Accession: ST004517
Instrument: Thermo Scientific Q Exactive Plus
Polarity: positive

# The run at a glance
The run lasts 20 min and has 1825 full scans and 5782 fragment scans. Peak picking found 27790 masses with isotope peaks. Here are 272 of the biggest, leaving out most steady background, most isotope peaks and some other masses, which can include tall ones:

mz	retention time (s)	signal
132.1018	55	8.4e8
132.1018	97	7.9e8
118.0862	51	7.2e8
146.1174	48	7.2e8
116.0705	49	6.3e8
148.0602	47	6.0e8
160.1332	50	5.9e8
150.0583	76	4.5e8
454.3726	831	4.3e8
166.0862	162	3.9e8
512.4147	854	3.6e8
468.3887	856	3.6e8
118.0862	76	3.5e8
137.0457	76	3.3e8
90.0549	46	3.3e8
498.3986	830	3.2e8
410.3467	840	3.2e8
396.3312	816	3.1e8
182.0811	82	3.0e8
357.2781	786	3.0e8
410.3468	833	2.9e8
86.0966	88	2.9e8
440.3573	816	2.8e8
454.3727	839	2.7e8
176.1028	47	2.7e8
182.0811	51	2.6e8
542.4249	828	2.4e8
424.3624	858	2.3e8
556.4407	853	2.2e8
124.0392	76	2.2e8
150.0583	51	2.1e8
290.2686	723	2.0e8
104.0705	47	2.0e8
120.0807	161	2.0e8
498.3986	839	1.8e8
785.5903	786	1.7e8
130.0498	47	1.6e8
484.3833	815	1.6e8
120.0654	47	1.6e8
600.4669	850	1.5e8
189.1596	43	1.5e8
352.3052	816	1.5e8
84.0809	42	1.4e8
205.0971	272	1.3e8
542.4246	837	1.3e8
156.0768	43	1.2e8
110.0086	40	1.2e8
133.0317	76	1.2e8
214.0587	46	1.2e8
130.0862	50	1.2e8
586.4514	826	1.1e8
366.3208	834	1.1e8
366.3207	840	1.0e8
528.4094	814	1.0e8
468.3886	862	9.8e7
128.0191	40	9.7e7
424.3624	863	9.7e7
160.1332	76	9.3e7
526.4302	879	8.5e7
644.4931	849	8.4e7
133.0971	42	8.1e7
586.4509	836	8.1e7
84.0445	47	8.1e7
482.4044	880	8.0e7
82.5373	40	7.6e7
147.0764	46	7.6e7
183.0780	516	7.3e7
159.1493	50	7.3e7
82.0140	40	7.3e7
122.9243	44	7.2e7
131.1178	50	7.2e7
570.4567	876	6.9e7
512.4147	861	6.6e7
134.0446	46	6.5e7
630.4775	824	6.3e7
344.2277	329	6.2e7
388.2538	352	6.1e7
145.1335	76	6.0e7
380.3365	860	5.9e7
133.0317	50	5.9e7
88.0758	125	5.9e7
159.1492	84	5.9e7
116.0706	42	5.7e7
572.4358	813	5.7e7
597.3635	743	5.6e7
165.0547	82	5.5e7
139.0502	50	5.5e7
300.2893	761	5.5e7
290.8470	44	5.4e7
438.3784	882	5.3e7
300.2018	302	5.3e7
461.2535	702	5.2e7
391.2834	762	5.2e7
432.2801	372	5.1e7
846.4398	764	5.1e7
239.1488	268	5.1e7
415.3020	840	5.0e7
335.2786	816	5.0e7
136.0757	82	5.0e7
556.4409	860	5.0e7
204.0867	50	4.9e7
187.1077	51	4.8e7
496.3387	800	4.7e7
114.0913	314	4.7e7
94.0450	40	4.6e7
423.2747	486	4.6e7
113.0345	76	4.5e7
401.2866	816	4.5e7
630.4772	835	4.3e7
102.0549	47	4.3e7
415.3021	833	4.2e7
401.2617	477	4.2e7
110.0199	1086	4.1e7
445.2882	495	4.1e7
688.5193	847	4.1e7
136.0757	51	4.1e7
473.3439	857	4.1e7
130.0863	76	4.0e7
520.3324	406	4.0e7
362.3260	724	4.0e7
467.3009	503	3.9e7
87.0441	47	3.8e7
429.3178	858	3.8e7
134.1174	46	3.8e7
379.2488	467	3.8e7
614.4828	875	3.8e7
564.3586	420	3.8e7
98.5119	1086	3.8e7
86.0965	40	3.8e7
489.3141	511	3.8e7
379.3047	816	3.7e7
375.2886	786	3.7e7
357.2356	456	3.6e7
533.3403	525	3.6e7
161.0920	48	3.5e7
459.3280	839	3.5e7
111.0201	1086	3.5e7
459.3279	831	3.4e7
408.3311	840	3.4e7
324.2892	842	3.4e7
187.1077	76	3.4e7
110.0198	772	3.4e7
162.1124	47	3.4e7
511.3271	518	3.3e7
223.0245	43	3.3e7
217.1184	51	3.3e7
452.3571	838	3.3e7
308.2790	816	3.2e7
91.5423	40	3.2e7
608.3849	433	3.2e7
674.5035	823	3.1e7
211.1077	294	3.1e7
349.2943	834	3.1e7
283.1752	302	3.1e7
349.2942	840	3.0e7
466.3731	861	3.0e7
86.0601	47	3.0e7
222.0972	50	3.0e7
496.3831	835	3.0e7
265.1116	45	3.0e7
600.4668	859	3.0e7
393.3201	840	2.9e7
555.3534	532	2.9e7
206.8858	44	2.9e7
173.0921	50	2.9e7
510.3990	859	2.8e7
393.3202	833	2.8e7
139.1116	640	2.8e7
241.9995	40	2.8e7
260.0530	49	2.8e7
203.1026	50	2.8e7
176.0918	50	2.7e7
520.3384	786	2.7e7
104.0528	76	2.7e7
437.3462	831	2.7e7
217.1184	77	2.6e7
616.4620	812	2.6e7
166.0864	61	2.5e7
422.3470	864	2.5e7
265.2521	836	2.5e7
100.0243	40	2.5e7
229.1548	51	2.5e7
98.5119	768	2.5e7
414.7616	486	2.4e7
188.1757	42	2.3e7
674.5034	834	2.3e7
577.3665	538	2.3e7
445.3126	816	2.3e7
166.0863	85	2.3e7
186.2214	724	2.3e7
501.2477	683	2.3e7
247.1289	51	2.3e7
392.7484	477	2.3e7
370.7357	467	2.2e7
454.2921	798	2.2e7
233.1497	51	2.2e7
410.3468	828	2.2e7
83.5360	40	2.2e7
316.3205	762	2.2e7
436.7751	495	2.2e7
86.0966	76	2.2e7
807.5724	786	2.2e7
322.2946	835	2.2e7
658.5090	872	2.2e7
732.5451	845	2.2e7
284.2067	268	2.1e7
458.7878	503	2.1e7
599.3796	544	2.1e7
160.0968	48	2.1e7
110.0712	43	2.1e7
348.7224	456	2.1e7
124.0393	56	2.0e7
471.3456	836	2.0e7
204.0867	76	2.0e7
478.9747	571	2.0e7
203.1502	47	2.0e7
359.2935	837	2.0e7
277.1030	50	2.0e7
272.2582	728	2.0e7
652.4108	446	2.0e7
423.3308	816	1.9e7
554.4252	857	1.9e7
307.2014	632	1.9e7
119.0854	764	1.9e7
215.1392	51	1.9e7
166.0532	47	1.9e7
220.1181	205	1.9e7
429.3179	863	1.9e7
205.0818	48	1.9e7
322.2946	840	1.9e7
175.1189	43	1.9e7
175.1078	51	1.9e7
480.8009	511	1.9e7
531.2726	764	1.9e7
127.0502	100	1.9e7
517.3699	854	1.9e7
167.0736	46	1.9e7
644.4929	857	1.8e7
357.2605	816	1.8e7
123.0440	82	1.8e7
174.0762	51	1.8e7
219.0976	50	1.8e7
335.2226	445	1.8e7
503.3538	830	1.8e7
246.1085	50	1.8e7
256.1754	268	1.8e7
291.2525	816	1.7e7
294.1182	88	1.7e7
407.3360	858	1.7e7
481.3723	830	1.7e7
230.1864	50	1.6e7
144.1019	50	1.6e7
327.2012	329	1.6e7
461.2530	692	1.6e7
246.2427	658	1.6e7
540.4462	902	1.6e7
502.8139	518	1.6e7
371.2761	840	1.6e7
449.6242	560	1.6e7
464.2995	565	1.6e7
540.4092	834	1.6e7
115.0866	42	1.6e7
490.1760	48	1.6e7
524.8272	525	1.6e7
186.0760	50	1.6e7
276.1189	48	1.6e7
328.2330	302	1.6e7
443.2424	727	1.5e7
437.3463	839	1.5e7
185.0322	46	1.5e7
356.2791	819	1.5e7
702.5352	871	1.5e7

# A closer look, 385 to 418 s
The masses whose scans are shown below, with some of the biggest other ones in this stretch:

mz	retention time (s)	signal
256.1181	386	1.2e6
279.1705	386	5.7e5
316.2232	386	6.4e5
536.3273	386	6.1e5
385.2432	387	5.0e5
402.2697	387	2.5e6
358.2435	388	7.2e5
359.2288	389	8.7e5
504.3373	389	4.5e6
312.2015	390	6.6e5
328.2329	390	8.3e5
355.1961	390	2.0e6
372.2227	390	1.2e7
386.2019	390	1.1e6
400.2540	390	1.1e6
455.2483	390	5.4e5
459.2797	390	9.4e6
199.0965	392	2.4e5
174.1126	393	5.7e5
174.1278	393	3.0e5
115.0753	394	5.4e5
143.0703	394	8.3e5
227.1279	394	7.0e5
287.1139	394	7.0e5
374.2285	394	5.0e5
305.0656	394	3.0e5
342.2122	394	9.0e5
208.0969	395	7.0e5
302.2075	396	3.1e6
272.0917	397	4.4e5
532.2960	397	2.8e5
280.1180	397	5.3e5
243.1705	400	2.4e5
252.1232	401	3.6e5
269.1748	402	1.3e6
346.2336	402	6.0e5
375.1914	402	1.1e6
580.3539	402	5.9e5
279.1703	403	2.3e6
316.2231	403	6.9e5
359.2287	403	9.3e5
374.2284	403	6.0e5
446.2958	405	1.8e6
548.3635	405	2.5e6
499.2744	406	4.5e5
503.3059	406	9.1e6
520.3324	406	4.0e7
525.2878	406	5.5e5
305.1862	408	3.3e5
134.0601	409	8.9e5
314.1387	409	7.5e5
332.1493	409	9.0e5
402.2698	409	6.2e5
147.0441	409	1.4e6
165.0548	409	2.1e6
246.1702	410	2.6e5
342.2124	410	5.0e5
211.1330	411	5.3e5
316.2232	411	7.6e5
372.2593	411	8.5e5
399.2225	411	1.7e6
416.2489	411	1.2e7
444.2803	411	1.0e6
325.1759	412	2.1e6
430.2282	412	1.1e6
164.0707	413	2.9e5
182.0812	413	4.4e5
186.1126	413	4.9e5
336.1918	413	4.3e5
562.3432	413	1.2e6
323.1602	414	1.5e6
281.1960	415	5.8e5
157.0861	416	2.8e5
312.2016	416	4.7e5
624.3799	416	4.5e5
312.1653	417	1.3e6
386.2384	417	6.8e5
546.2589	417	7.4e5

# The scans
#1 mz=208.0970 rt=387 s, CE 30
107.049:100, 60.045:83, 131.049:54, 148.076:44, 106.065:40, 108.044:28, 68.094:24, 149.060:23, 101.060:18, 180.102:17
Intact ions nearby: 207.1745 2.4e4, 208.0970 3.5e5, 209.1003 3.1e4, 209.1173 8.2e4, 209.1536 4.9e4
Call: [M+H]+ of C11H13NO3; best candidate, uncertain: 3-acetamido-3-phenylpropanoic acid, CC(=O)NC(CC(=O)O)c1ccccc1. Confidence 0.59.
Annotated peaks:
- 180.102: C10H14NO2+ (loss of CO)
- 149.060: C9H9O2+ (loss of C2H5NO)
- 148.076: C9H10NO+ (loss of C2H4O2)
- 131.049: C9H7O+ (loss of C2H7NO2)
- 108.044: C6H6NO+
- 107.049: C7H7O+
- 106.065: C7H8N+
- 101.060: C5H9O2+
- 60.045: C2H6NO+
Ranked candidates for C11H13NO3 [M+H]+:
- 3-acetamido-3-phenylpropanoic acid, CC(=O)NC(CC(=O)O)c1ccccc1, p=0.59
- not listed, p=0.41

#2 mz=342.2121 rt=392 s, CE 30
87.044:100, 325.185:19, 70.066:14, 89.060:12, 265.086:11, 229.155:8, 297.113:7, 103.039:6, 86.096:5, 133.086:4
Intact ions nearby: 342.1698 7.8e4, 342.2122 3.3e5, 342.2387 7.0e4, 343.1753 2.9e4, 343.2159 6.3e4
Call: Ion C14H32NO8+, likely [M+NH4]+ of C14H28O8; structure open. Confidence 0.94.
Annotated peaks:
- 325.185: C14H29O8+ (loss of NH3)
- 103.039: C4H7O3+
- 89.060: C4H9O2+
- 87.044: C4H7O2+
Ranked candidates for C14H28O8 [M+NH4]+:
- COCCOCCOCCOCCOCCOCC(=O)OC, p=0.18
- formylmethyl hexaethylene glycol, O=CCOCCOCCOCCOCCOCCOCCO, p=0.04
- COC(=O)CCOCCOCCOCCOCCOCCO, p=0.04
- not listed, p=0.74

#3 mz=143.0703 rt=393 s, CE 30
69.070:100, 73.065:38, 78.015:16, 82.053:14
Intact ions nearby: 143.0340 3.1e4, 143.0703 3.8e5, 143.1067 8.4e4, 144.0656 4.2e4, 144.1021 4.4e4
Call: The ion is C7H11O3+. Confidence 0.99.
Annotated peaks:
- 73.065: C4H9O+ (loss of C3H2O2)
- 69.070: C5H9+ (loss of C2H2O3)

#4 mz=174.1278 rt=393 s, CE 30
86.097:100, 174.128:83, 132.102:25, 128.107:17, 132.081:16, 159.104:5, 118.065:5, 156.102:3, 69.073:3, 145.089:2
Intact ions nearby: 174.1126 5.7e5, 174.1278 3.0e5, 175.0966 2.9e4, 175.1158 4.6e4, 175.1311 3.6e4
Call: The ion is C12H16N+. Confidence 1.00.
Annotated peaks:
- 174.128: C12H16N+ (precursor)
- 132.081: C9H10N+ (loss of C3H6)
- 118.065: C8H8N+ (loss of C4H8)
- 86.097: C5H12N+ (loss of C7H4)
Ranked candidates for C12H15N [M+H]+:
- 2,2,4-Trimethyl-1,2-dihydroquinoline, CC1=CC(C)(C)Nc2ccccc21, p=0.35
- not listed, p=0.65

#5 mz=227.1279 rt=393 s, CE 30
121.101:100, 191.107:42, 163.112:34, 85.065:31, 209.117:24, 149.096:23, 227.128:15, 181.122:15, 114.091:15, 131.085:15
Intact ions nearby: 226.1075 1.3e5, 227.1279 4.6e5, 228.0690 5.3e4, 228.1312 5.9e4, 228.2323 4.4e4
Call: The ion is C12H19O4+. Confidence 1.00.
Annotated peaks:
- 227.128: C12H19O4+ (precursor)
- 209.117: C12H17O3+ (loss of H2O)
- 191.107: C12H15O2+ (loss of 2 H2O)
- 181.122: C11H17O2+ (loss of CH2O2)
- 163.112: C11H15O+ (loss of CH2O2 + H2O)
- 149.096: C10H13O+ (loss of C2H6O3)
- 131.085: C10H11+
- 121.101: C9H13+
- 85.065: C5H9O+
Ranked candidates for C12H18O4 [M+H]+:
- 12-hydroxyjasmonic acid, O=C(O)CC1CCC(=O)C1CC=CCCO, p=0.14
- 5-[4-(5-oxooxolan-2-yl)butyl]oxolan-2-one, O=C1CCC(CCCCC2CCC(=O)O2)O1, p=0.14
- not listed, p=0.72

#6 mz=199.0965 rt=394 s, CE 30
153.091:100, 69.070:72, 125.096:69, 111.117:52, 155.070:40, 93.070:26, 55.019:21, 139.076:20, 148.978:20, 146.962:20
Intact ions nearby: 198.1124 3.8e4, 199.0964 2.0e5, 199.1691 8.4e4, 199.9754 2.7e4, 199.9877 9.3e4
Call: Ion C10H15O4+, likely [M+H]+ of C10H14O4; structure open. Confidence 0.82.
Annotated peaks:
- 155.070: C8H11O3+ (loss of C2H4O)
- 153.091: C9H13O2+ (loss of CH2O2)
- 139.076: C8H11O2+ (loss of C2H4O2)
- 125.096: C8H13O+ (loss of C2H2O3)
- 111.117: C8H15+ (loss of C2O4)
- 93.070: C7H9+
- 69.070: C5H9+
- 55.019: C3H3O+
Ranked candidates for C10H14O4 [M+H]+:
- bis(but-2-enyl), CC=CCOC(=O)C(=O)OCC=CC, p=0.09
- bis(prop-2-enyl) butanedioate, C=CCOC(=O)CCC(=O)OCC=C, p=0.04
- not listed, p=0.87

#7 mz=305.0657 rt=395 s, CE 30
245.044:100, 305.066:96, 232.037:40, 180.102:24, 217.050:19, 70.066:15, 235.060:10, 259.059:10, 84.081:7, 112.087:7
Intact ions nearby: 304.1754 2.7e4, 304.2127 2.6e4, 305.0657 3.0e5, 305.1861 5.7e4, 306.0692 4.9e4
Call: Precursor loses C2H4O2 to 245.044. Small ions: 112.087 C5H10N3+, 84.081 C5H10N+, 70.066 C4H8N+. No formula scored well. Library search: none.

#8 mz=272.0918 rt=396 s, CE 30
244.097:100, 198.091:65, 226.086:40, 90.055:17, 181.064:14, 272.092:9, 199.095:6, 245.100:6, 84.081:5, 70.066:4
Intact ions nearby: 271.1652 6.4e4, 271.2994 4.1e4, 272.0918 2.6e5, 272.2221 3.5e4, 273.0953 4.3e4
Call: The ion is C15H14NO4+. Confidence 0.99. Likely class: Carboxylic acids and derivatives.
Annotated peaks:
- 272.092: C15H14NO4+ (precursor)
- 244.097: C14H14NO3+ (loss of CO)
- 226.086: C14H12NO2+ (loss of CH2O2)
- 198.091: C13H12NO+ (loss of C2H2O3)
- 181.064: C13H9O+ (loss of C2H5NO3)
- 90.055: C3H8NO2+
Ranked candidates for C15H13NO4 [M+H]+:
- O=Cc1ccc2n1C(Cc1ccc(O)cc1)C(=O)OC2, p=0.12
- not listed, p=0.88

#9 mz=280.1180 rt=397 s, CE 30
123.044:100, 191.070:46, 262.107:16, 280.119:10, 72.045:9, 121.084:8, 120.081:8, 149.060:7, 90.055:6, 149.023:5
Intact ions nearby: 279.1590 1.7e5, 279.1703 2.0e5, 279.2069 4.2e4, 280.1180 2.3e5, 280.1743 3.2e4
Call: The ion is C14H18NO5+. Confidence 0.97.
Annotated peaks:
- 280.119: C14H18NO5+ (precursor)
- 262.107: C14H16NO4+ (loss of H2O)
- 191.070: C11H11O3+ (loss of C3H7NO2)
- 149.060: C9H9O2+
- 149.023: C8H5O3+
- 123.044: C7H7O2+
- 120.081: C8H10N+
- 90.055: C3H8NO2+
- 72.045: C3H6NO+

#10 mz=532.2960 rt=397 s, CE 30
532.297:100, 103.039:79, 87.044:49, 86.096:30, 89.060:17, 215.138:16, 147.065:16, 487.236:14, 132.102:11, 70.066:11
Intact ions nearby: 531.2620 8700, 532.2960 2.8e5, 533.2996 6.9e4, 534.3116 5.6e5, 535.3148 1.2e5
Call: The ion is C22H46NO13+. Confidence 0.93. Likely class: Carboxylic acids and derivatives.
Annotated peaks:
- 532.297: C22H46NO13+ (precursor)
- 147.065: C6H11O4+
- 103.039: C4H7O3+
- 89.060: C4H9O2+
- 87.044: C4H7O2+

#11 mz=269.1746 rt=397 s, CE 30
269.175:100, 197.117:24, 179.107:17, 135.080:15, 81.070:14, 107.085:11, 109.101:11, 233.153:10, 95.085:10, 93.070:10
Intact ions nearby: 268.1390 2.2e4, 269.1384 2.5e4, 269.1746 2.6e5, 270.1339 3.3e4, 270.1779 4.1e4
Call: The ion is best explained as C15H25O4+.
Annotated peaks:
- 269.175: C15H25O4+ (precursor)
- 233.153: C15H21O2+ (loss of 2 H2O)
- 197.117: C11H17O3+ (loss of C4H8O)
- 179.107: C11H15O2+ (loss of C4H10O2)
- 135.080: C9H11O+
- 109.101: C8H13+
- 107.085: C8H11+
- 95.085: C7H11+
- 93.070: C7H9+
- 81.070: C6H9+

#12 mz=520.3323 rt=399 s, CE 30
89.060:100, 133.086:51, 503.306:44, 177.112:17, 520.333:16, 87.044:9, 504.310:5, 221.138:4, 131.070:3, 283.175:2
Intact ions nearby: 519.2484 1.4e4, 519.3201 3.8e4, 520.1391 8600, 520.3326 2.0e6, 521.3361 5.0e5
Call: Level 2: undecaethylene glycol | C22H46O12 | [M+NH4]+ | OCCOCCOCCOCCOCCOCCOCCOCCOCCOCCOCCO. Class: Organic oxygen compounds > Organooxygen compounds.
Annotated peaks:
- 520.333: C22H50NO12+ (precursor)
- 503.306: C22H47O12+ (loss of NH3)
- 221.138: C10H21O5+ (piece *CCOCCOCCOCCOCCO)
- 177.112: C8H17O4+ (piece *CCOCCOCCOCCO)
- 131.070: C6H11O3+
- 89.060: C4H9O2+ (piece *CCOCCO)
- 87.044: C4H7O2+

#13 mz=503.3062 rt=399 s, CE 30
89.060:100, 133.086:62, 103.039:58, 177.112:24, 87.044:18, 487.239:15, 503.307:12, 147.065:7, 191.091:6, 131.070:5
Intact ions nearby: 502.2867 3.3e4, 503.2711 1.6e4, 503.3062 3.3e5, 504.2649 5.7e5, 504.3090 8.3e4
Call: Comes out with scan 12, and together they fit one molecule, C22H46O12, as [M+NH4]+ there and [M+H]+ here. Formula C22H46O12, ion [M+H]+. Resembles undecaethylene glycol (OCCOCCOCCOCCOCCOCCOCCOCCOCCOCCOCCO) but not peak for peak; possibly an isomer. Class: Organooxygen compounds.
Annotated peaks:
- 503.307: C22H47O12+ (precursor)
- 177.112: C8H17O4+
- 131.070: C6H11O3+
- 89.060: C4H9O2+
- 87.044: C4H7O2+

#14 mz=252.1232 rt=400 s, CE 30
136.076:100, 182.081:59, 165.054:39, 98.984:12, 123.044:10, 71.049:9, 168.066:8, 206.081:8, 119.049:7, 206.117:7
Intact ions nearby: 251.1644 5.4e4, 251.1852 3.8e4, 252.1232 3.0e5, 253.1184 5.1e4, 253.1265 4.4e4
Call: C13H17NO4, seen as [M+H]+. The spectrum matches Tyr-C4:0, c1(CC(NC(=O)CCC)C(=O)O)ccc(O)cc1 (MSI level 2).
Annotated peaks:
- 206.117: C12H16NO2+ (loss of CH2O2)
- 182.081: C9H12NO3+ (piece *NC(Cc1ccc(O)cc1)C(=O)O)
- 165.054: C9H9O3+ (piece *C(Cc1ccc(O)cc1)C(=O)O)
- 136.076: C8H10NO+ tyrosine immonium
- 123.044: C7H7O2+
- 119.049: C8H7O+
- 71.049: C4H7O+ (piece *C(=O)CCC)

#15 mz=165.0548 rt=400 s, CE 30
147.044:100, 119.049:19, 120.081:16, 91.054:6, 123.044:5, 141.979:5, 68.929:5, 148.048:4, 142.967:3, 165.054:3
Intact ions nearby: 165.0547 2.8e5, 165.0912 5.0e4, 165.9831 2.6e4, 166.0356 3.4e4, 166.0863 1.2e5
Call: Level 2: p-coumaric acid | C9H8O3 | [M+H]+ | O=C(O)C=Cc1ccc(O)cc1 The spectrum does not separate it from 3-hydroxycinnamic acid (O=C(O)C=Cc1cccc(O)c1). (Cinnamic acids and derivatives).
Annotated peaks:
- 165.054: C9H9O3+ (precursor)
- 147.044: C9H7O2+ (loss of H2O)
- 123.044: C7H7O2+ (loss of C2H2O)
- 119.049: C8H7O+ (loss of CH2O2)
- 91.054: C7H7+ (loss of C2H2O3)

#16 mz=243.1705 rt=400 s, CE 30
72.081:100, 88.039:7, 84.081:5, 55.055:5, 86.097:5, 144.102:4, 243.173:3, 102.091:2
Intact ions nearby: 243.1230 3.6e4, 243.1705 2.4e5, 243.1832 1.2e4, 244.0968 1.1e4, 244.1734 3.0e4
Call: The ion is C12H23N2O3+. Confidence 0.98. Likely class: Carboxylic acids and derivatives.
Annotated peaks:
- 243.173: C12H23N2O3+ (precursor)
- 88.039: C3H6NO2+
- 86.097: C5H12N+
- 84.081: C5H10N+
- 72.081: C4H10N+
- 55.055: C4H7+

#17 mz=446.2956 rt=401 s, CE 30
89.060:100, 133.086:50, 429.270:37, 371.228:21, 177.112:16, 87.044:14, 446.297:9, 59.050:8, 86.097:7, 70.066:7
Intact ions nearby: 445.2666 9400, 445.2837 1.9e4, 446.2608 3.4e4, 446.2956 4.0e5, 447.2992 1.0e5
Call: Ion C19H44NO10+, likely [M+NH4]+ of C19H40O10; structure open. Confidence 0.96. Likely class: Organooxygen compounds.
Annotated peaks:
- 446.297: C19H44NO10+ (precursor)
- 429.270: C19H41O10+ (loss of NH3)
- 371.228: C16H35O9+ (loss of C3H9NO)
- 177.112: C8H17O4+
- 89.060: C4H9O2+
- 87.044: C4H7O2+
- 59.050: C3H7O+
Ranked candidates for C19H40O10 [M+NH4]+:
- CC(O)COCCOCCOCCOCCOCCOCCOCCOCCO, p=0.27
- CC(CO)OCCOCCOCCOCCOCCOCCOCCOCCO (in silico), p=0.09
- nonaethylene glycol monomethyl ether, COCCOCCOCCOCCOCCOCCOCCOCCOCCO, p=0.07
- OCCCOCCOCCOCCOCCOCCOCCOCCOCCO (in silico), p=0.04
- not listed, p=0.53

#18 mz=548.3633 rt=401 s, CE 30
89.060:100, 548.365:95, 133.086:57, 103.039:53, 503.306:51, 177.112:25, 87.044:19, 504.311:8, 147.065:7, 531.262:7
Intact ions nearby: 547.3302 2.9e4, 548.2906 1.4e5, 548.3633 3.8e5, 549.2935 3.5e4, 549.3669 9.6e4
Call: Ion C24H54NO12+, likely [M+NH4]+ of C24H50O12; structure open. Confidence 0.92. Likely class: Organooxygen compounds.
Annotated peaks:
- 548.365: C24H54NO12+ (precursor)
- 503.306: C22H47O12+ (loss of C2H7N)
- 177.112: C8H17O4+
- 147.065: C6H11O4+
- 103.039: C4H7O3+
- 89.060: C4H9O2+
- 87.044: C4H7O2+

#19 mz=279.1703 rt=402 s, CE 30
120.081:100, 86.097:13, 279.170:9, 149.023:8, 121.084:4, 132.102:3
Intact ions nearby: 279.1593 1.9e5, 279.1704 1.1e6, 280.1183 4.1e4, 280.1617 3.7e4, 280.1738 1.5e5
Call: C15H22N2O3, seen as [M+H]+. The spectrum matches H-Phe-Leu-OH, CC(C)CC(NC(=O)C(N)Cc1ccccc1)C(=O)O (MSI level 2). The isomer Phenylalanylisoleucine (CCC(C)C(NC(=O)C(N)Cc1ccccc1)C(=O)O) fits about as well. Belongs to Organic acids and derivatives > Carboxylic acids and derivatives.
Annotated peaks:
- 279.170: C15H23N2O3+ (precursor)
- 132.102: C6H14NO2+
- 120.081: C8H10N+
- 86.097: C5H12N+

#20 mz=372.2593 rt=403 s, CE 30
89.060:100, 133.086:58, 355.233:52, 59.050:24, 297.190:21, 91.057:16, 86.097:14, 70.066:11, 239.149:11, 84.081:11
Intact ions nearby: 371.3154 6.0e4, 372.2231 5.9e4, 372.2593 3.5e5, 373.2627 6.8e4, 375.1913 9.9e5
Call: Ion C16H38NO8+, likely [M+NH4]+ of C16H34O8; structure open. Confidence 0.94. Likely class: Organooxygen compounds.
Annotated peaks:
- 355.233: C16H35O8+ (loss of NH3)
- 297.190: C13H29O7+ (loss of C3H9NO)
- 239.149: C10H23O6+
- 89.060: C4H9O2+
- 59.050: C3H7O+
Ranked candidates for C16H34O8 [M+NH4]+:
- COCCOCCOCCOCCOCCOCCOCCOC, p=0.08
- CC(O)COC(C)COCCOCCOCCOCCOCCO (in silico), p=0.06
- OCCCOCCOCCOCCOCCOCCOCCCO, p=0.04
- not listed, p=0.82

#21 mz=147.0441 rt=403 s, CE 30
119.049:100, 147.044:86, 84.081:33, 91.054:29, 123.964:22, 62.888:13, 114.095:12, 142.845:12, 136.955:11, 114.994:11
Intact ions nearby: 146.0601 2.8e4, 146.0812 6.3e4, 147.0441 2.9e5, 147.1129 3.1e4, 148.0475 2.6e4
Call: Comes out with scan 15, and the two masses fit one molecule, C9H8O3, as [M+H]+ there and [M+H-H2O]+ here. From this scan alone: Precursor loses CO to 119.049. Small ions: 91.054 C7H7+, 84.081 C5H10N+. No formula scored well. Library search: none.

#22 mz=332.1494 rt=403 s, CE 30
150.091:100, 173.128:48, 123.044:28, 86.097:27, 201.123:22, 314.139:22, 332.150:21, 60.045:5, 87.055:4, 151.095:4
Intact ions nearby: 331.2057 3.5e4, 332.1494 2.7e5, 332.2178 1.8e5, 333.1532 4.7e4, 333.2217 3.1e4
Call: Ion C18H22NO5+, likely [M+H]+ of C18H21NO5; structure open. Confidence 0.91.
Annotated peaks:
- 332.150: C18H22NO5+ (precursor)
- 314.139: C18H20NO4+ (loss of H2O)
- 150.091: C9H12NO+
- 123.044: C7H7O2+
- 86.097: C5H12N+
- 60.045: C2H6NO+

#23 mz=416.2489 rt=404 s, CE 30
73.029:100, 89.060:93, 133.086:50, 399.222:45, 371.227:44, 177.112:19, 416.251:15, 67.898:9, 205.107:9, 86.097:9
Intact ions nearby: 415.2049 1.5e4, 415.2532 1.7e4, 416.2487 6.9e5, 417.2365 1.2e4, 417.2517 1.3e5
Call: Ion C17H38NO10+, likely [M+NH4]+ of C17H34O10; structure open. Confidence 0.90.
Annotated peaks:
- 416.251: C17H38NO10+ (precursor)
- 399.222: C17H35O10+ (loss of NH3)
- 371.227: C16H35O9+ (loss of CH3NO)
- 205.107: C9H17O5+
- 177.112: C8H17O4+
- 89.060: C4H9O2+
- 73.029: C3H5O2+
Ranked candidates for C17H34O10 [M+NH4]+:
- O=COCCOCCOCCOCCOCCOCCOCCOCCO (in silico), p=0.13
- O=C(O)CCOCCOCCOCCOCCOCCOCCOCCO, p=0.06
- COC(=O)COCCOCCOCCOCCOCCOCCOCCO, p=0.03
- not listed, p=0.78

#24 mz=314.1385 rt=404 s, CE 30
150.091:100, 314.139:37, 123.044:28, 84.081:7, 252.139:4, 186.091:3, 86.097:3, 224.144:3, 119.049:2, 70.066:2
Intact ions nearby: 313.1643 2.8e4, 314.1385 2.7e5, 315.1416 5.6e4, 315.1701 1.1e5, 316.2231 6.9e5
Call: Elutes with scan 22, and together they fit one molecule, C18H21NO5, as [M+H]+ there and [M+H-H2O]+ here. That would make the ion C18H20NO4+.
Annotated peaks:
- 314.139: C18H20NO4+ (precursor)
- 150.091: C9H12NO+
- 123.044: C7H7O2+
- 84.081: C5H10N+

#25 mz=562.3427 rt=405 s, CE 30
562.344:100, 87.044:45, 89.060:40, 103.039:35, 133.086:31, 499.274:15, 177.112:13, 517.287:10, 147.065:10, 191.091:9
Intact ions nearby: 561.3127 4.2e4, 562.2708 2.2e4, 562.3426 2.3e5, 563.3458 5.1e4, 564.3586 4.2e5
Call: The ion is C24H52NO13+. Confidence 1.00. Likely class: Carboxylic acids and derivatives.
Annotated peaks:
- 562.344: C24H52NO13+ (precursor)
- 517.287: C22H45O13+ (loss of C2H7N)
- 499.274: C22H43O12+
- 191.091: C8H15O5+
- 177.112: C8H17O4+
- 147.065: C6H11O4+
- 103.039: C4H7O3+
- 89.060: C4H9O2+
- 87.044: C4H7O2+

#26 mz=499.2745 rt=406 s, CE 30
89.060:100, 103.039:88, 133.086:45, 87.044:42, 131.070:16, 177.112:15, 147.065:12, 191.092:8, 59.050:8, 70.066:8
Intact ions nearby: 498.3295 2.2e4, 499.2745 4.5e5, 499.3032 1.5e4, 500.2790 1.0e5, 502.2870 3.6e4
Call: The ion is C22H43O12+. Confidence 0.98.
Annotated peaks:
- 191.092: C8H15O5+
- 177.112: C8H17O4+
- 147.065: C6H11O4+
- 131.070: C6H11O3+
- 103.039: C4H7O3+
- 89.060: C4H9O2+
- 87.044: C4H7O2+
- 59.050: C3H7O+

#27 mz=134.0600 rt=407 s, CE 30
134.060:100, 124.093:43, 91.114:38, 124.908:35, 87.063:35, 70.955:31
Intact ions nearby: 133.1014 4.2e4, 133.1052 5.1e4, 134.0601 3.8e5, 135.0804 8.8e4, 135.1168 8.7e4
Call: Best ion formula, uncertain: C8H8NO+. Some main peaks are unassigned, so the spectrum may be mixed.

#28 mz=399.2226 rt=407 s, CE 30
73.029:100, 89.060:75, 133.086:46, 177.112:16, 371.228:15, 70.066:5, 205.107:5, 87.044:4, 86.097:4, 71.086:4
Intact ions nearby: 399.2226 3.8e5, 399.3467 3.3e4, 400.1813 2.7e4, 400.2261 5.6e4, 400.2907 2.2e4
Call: Comes out with scan 23, and together they fit one molecule, C17H34O10, as [M+NH4]+ there and [M+H]+ here. That would make the ion C17H35O10+.
Annotated peaks:
- 371.228: C16H35O9+ (loss of CO)
- 205.107: C9H17O5+
- 177.112: C8H17O4+
- 89.060: C4H9O2+
- 87.044: C4H7O2+
- 73.029: C3H5O2+
Ranked candidates for C17H34O10 [M+H]+:
- O=COCCOCCOCCOCCOCCOCCOCCOCCO (in silico), p=0.17
- O=C(O)CCOCCOCCOCCOCCOCCOCCOCCO, p=0.15
- not listed, p=0.68

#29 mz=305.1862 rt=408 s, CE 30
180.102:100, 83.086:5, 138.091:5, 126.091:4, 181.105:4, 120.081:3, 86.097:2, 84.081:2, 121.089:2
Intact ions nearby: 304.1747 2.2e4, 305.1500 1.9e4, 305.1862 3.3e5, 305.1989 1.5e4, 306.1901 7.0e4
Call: Ion C17H25N2O3+; neutral C17H24N2O3, RDBE 7; structure open.
Annotated peaks:
- 180.102: C10H14NO2+
- 138.091: C8H12NO+
- 126.091: C7H12NO+
- 83.086: C6H11+

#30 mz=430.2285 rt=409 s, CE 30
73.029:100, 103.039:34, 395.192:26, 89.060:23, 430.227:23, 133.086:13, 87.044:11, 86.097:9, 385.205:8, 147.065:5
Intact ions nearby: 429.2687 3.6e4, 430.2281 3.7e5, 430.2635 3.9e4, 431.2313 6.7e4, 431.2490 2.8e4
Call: Best ion formula, uncertain: C17H36NO11+. Confidence 0.73. Likely class: Carboxylic acids and derivatives.
Annotated peaks:
- 430.227: C17H36NO11+ (precursor)
- 395.192: C17H31O10+ (loss of H2O + NH3)
- 385.205: C16H33O10+ (loss of CH3NO)
- 147.065: C6H11O4+
- 103.039: C4H7O3+
- 89.060: C4H9O2+
- 87.044: C4H7O2+
- 73.029: C3H5O2+

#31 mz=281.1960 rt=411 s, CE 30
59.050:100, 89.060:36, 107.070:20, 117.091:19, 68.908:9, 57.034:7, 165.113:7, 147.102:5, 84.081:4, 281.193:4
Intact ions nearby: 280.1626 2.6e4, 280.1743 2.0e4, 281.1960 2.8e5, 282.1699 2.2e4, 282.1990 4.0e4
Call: Ion C13H29O6+, likely [M+H]+ of C13H28O6; structure open. Confidence 0.97.
Annotated peaks:
- 281.193: C13H29O6+ (precursor)
- 165.113: C7H17O4+
- 147.102: C7H15O3+
- 117.091: C6H13O2+
- 107.070: C4H11O3+
- 89.060: C4H9O2+
- 59.050: C3H7O+
- 57.034: C3H5O+
Ranked candidates for C13H28O6 [M+H]+:
- COCC(O)COC(C)COC(C)COC(C)CO, p=0.35
- not listed, p=0.65

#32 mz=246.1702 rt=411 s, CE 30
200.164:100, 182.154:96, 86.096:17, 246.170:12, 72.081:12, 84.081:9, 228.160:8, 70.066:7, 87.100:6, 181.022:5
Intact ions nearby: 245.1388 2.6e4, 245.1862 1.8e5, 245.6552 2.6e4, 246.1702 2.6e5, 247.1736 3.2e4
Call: The ion is C12H24NO4+. Confidence 1.00. Likely class: Carboxylic acids and derivatives.
Annotated peaks:
- 246.170: C12H24NO4+ (precursor)
- 228.160: C12H22NO3+ (loss of H2O)
- 200.164: C11H22NO2+ (loss of CH2O2)
- 182.154: C11H20NO+ (loss of CH2O2 + H2O)
- 86.096: C5H12N+
- 84.081: C5H10N+
- 72.081: C4H10N+
- 70.066: C4H8N+

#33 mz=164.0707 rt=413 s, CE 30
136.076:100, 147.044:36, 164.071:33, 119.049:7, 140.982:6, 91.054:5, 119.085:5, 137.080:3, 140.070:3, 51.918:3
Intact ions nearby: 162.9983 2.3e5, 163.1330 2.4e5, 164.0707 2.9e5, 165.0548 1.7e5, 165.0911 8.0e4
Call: The ion is C9H10NO2+. Confidence 0.95.
Annotated peaks:
- 164.071: C9H10NO2+ (precursor)
- 147.044: C9H7O2+ (loss of NH3)
- 136.076: C8H10NO+ (loss of CO)
- 119.049: C8H7O+ (loss of CH3NO)
- 91.054: C7H7+ (loss of C2H3NO2)

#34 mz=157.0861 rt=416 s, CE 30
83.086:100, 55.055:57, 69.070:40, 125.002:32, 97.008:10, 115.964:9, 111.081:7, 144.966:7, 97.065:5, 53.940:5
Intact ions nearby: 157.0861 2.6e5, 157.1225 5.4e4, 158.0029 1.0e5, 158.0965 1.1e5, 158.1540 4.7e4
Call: The ion is C8H13O3+. Confidence 1.00.
Annotated peaks:
- 111.081: C7H11O+ (loss of CH2O2)
- 97.065: C6H9O+ (loss of C2H4O2)
- 83.086: C6H11+ (loss of C2H2O3)
- 69.070: C5H9+ (loss of C3H4O3)
- 55.055: C4H7+

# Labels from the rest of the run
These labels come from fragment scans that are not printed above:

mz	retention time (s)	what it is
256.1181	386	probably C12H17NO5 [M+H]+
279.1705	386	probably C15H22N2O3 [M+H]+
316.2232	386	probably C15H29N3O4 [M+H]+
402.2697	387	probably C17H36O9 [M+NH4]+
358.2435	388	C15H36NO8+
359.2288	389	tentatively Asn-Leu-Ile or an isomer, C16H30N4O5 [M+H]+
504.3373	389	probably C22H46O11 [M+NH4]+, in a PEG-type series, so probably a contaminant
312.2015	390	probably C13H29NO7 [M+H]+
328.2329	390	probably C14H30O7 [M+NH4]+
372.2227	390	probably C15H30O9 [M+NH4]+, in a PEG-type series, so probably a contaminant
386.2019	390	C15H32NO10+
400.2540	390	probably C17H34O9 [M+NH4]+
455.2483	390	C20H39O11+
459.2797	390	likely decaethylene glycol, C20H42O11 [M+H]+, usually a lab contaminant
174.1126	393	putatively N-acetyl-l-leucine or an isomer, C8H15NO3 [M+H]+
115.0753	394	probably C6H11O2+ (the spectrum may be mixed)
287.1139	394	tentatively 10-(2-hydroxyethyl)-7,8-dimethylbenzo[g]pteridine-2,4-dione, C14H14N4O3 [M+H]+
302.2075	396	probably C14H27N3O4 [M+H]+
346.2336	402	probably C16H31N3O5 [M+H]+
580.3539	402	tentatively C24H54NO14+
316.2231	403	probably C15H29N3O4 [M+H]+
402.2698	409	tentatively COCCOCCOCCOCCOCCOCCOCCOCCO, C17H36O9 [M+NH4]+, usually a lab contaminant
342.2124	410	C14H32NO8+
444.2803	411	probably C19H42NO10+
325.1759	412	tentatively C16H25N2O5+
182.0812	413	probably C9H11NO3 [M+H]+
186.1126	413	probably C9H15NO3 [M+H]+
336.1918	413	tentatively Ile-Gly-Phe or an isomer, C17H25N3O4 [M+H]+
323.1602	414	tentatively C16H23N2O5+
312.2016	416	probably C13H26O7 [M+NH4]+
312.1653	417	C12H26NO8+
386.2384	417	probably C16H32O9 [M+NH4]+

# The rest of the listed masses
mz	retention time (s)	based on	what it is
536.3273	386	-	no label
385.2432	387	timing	probably [M+H]+ of the molecule that gives 402.2697 (C17H36O9)
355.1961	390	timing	probably [M+H]+ of the molecule that gives 372.2227 (C15H30O9), in a PEG-type series, so probably a contaminant
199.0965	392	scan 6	probably C10H14O4 [M+H]+
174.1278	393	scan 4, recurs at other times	C12H16N+ (perhaps background, or a peak's tail)
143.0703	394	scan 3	C7H11O3+
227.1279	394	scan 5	C12H19O4+
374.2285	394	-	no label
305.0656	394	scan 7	no label
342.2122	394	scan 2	probably C14H28O8 [M+NH4]+
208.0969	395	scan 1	tentatively 3-acetamido-3-phenylpropanoic acid, C11H13NO3 [M+H]+
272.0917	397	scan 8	C15H14NO4+
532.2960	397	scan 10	C22H46NO13+
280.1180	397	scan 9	C14H18NO5+
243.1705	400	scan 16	C12H23N2O3+
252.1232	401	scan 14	putatively Tyr-C4:0, C13H17NO4 [M+H]+
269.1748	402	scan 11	C15H25O4+
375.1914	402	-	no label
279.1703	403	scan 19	putatively H-Phe-Leu-OH or an isomer, C15H22N2O3 [M+H]+
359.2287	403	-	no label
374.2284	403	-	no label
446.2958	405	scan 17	probably C19H40O10 [M+NH4]+
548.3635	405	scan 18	probably C24H50O12 [M+NH4]+, in a PEG-type series, so probably a contaminant
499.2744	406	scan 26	C22H43O12+
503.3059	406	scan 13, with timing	probably [M+H]+ of the molecule that gives 520.3324 (putatively undecaethylene glycol), usually a lab contaminant
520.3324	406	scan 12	putatively undecaethylene glycol, C22H46O12 [M+NH4]+, usually a lab contaminant
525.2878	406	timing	probably [M+Na]+ of the molecule that gives 520.3324 (putatively undecaethylene glycol), usually a lab contaminant
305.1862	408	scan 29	C17H25N2O3+
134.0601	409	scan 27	tentatively C8H8NO+ (the spectrum may be mixed)
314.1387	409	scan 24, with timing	probably [M+H-H2O]+ of the molecule that gives 332.1493 (C18H21NO5)
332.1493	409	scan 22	probably C18H21NO5 [M+H]+
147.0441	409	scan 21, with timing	probably [M+H-H2O]+ of the molecule that gives 165.0548 (putatively p-coumaric acid or an isomer)
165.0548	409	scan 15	putatively p-coumaric acid or an isomer, C9H8O3 [M+H]+
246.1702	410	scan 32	C12H24NO4+
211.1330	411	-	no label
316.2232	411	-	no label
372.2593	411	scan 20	probably C16H34O8 [M+NH4]+
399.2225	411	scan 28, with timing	probably [M+H]+ of the molecule that gives 416.2489 (C17H34O10), in a PEG-type series, so probably a contaminant
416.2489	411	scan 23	probably C17H34O10 [M+NH4]+, in a PEG-type series, so probably a contaminant
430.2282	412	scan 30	tentatively C17H36NO11+
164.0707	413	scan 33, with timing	probably [M+H-H2O]+ of the molecule that gives 182.0812 (C9H11NO3)
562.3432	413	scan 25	C24H52NO13+
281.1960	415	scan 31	probably C13H28O6 [M+H]+
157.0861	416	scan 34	C8H13O3+
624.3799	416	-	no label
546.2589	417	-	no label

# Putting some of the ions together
- At 387 s, 2 masses probably come from one molecule, C17H36O9: 402.2697 [M+NH4]+ and 385.2432 [M+H]+.
- At 390 s, 2 masses probably come from one molecule, C15H30O9, in a PEG-type series, so probably a contaminant: 372.2227 [M+NH4]+ and 355.1961 [M+H]+.
- At 406 s, 3 masses probably come from one molecule, putatively undecaethylene glycol (C22H46O12), usually a lab contaminant: 520.3324 [M+NH4]+, 503.3059 [M+H]+ and 525.2878 [M+Na]+.
- At 409 s, 2 masses probably come from one molecule, C18H21NO5: 332.1493 [M+H]+ and 314.1387 [M+H-H2O]+.
- At 409 s, 2 masses probably come from one molecule, putatively p-coumaric acid or an isomer (C9H8O3): 165.0548 [M+H]+ and 147.0441 [M+H-H2O]+.
- At 411 s, 2 masses probably come from one molecule, C17H34O10, in a PEG-type series, so probably a contaminant: 416.2489 [M+NH4]+ and 399.2225 [M+H]+.
- At 413 s, 2 masses probably come from one molecule, C9H11NO3: 182.0812 [M+H]+ and 164.0707 [M+H-H2O]+.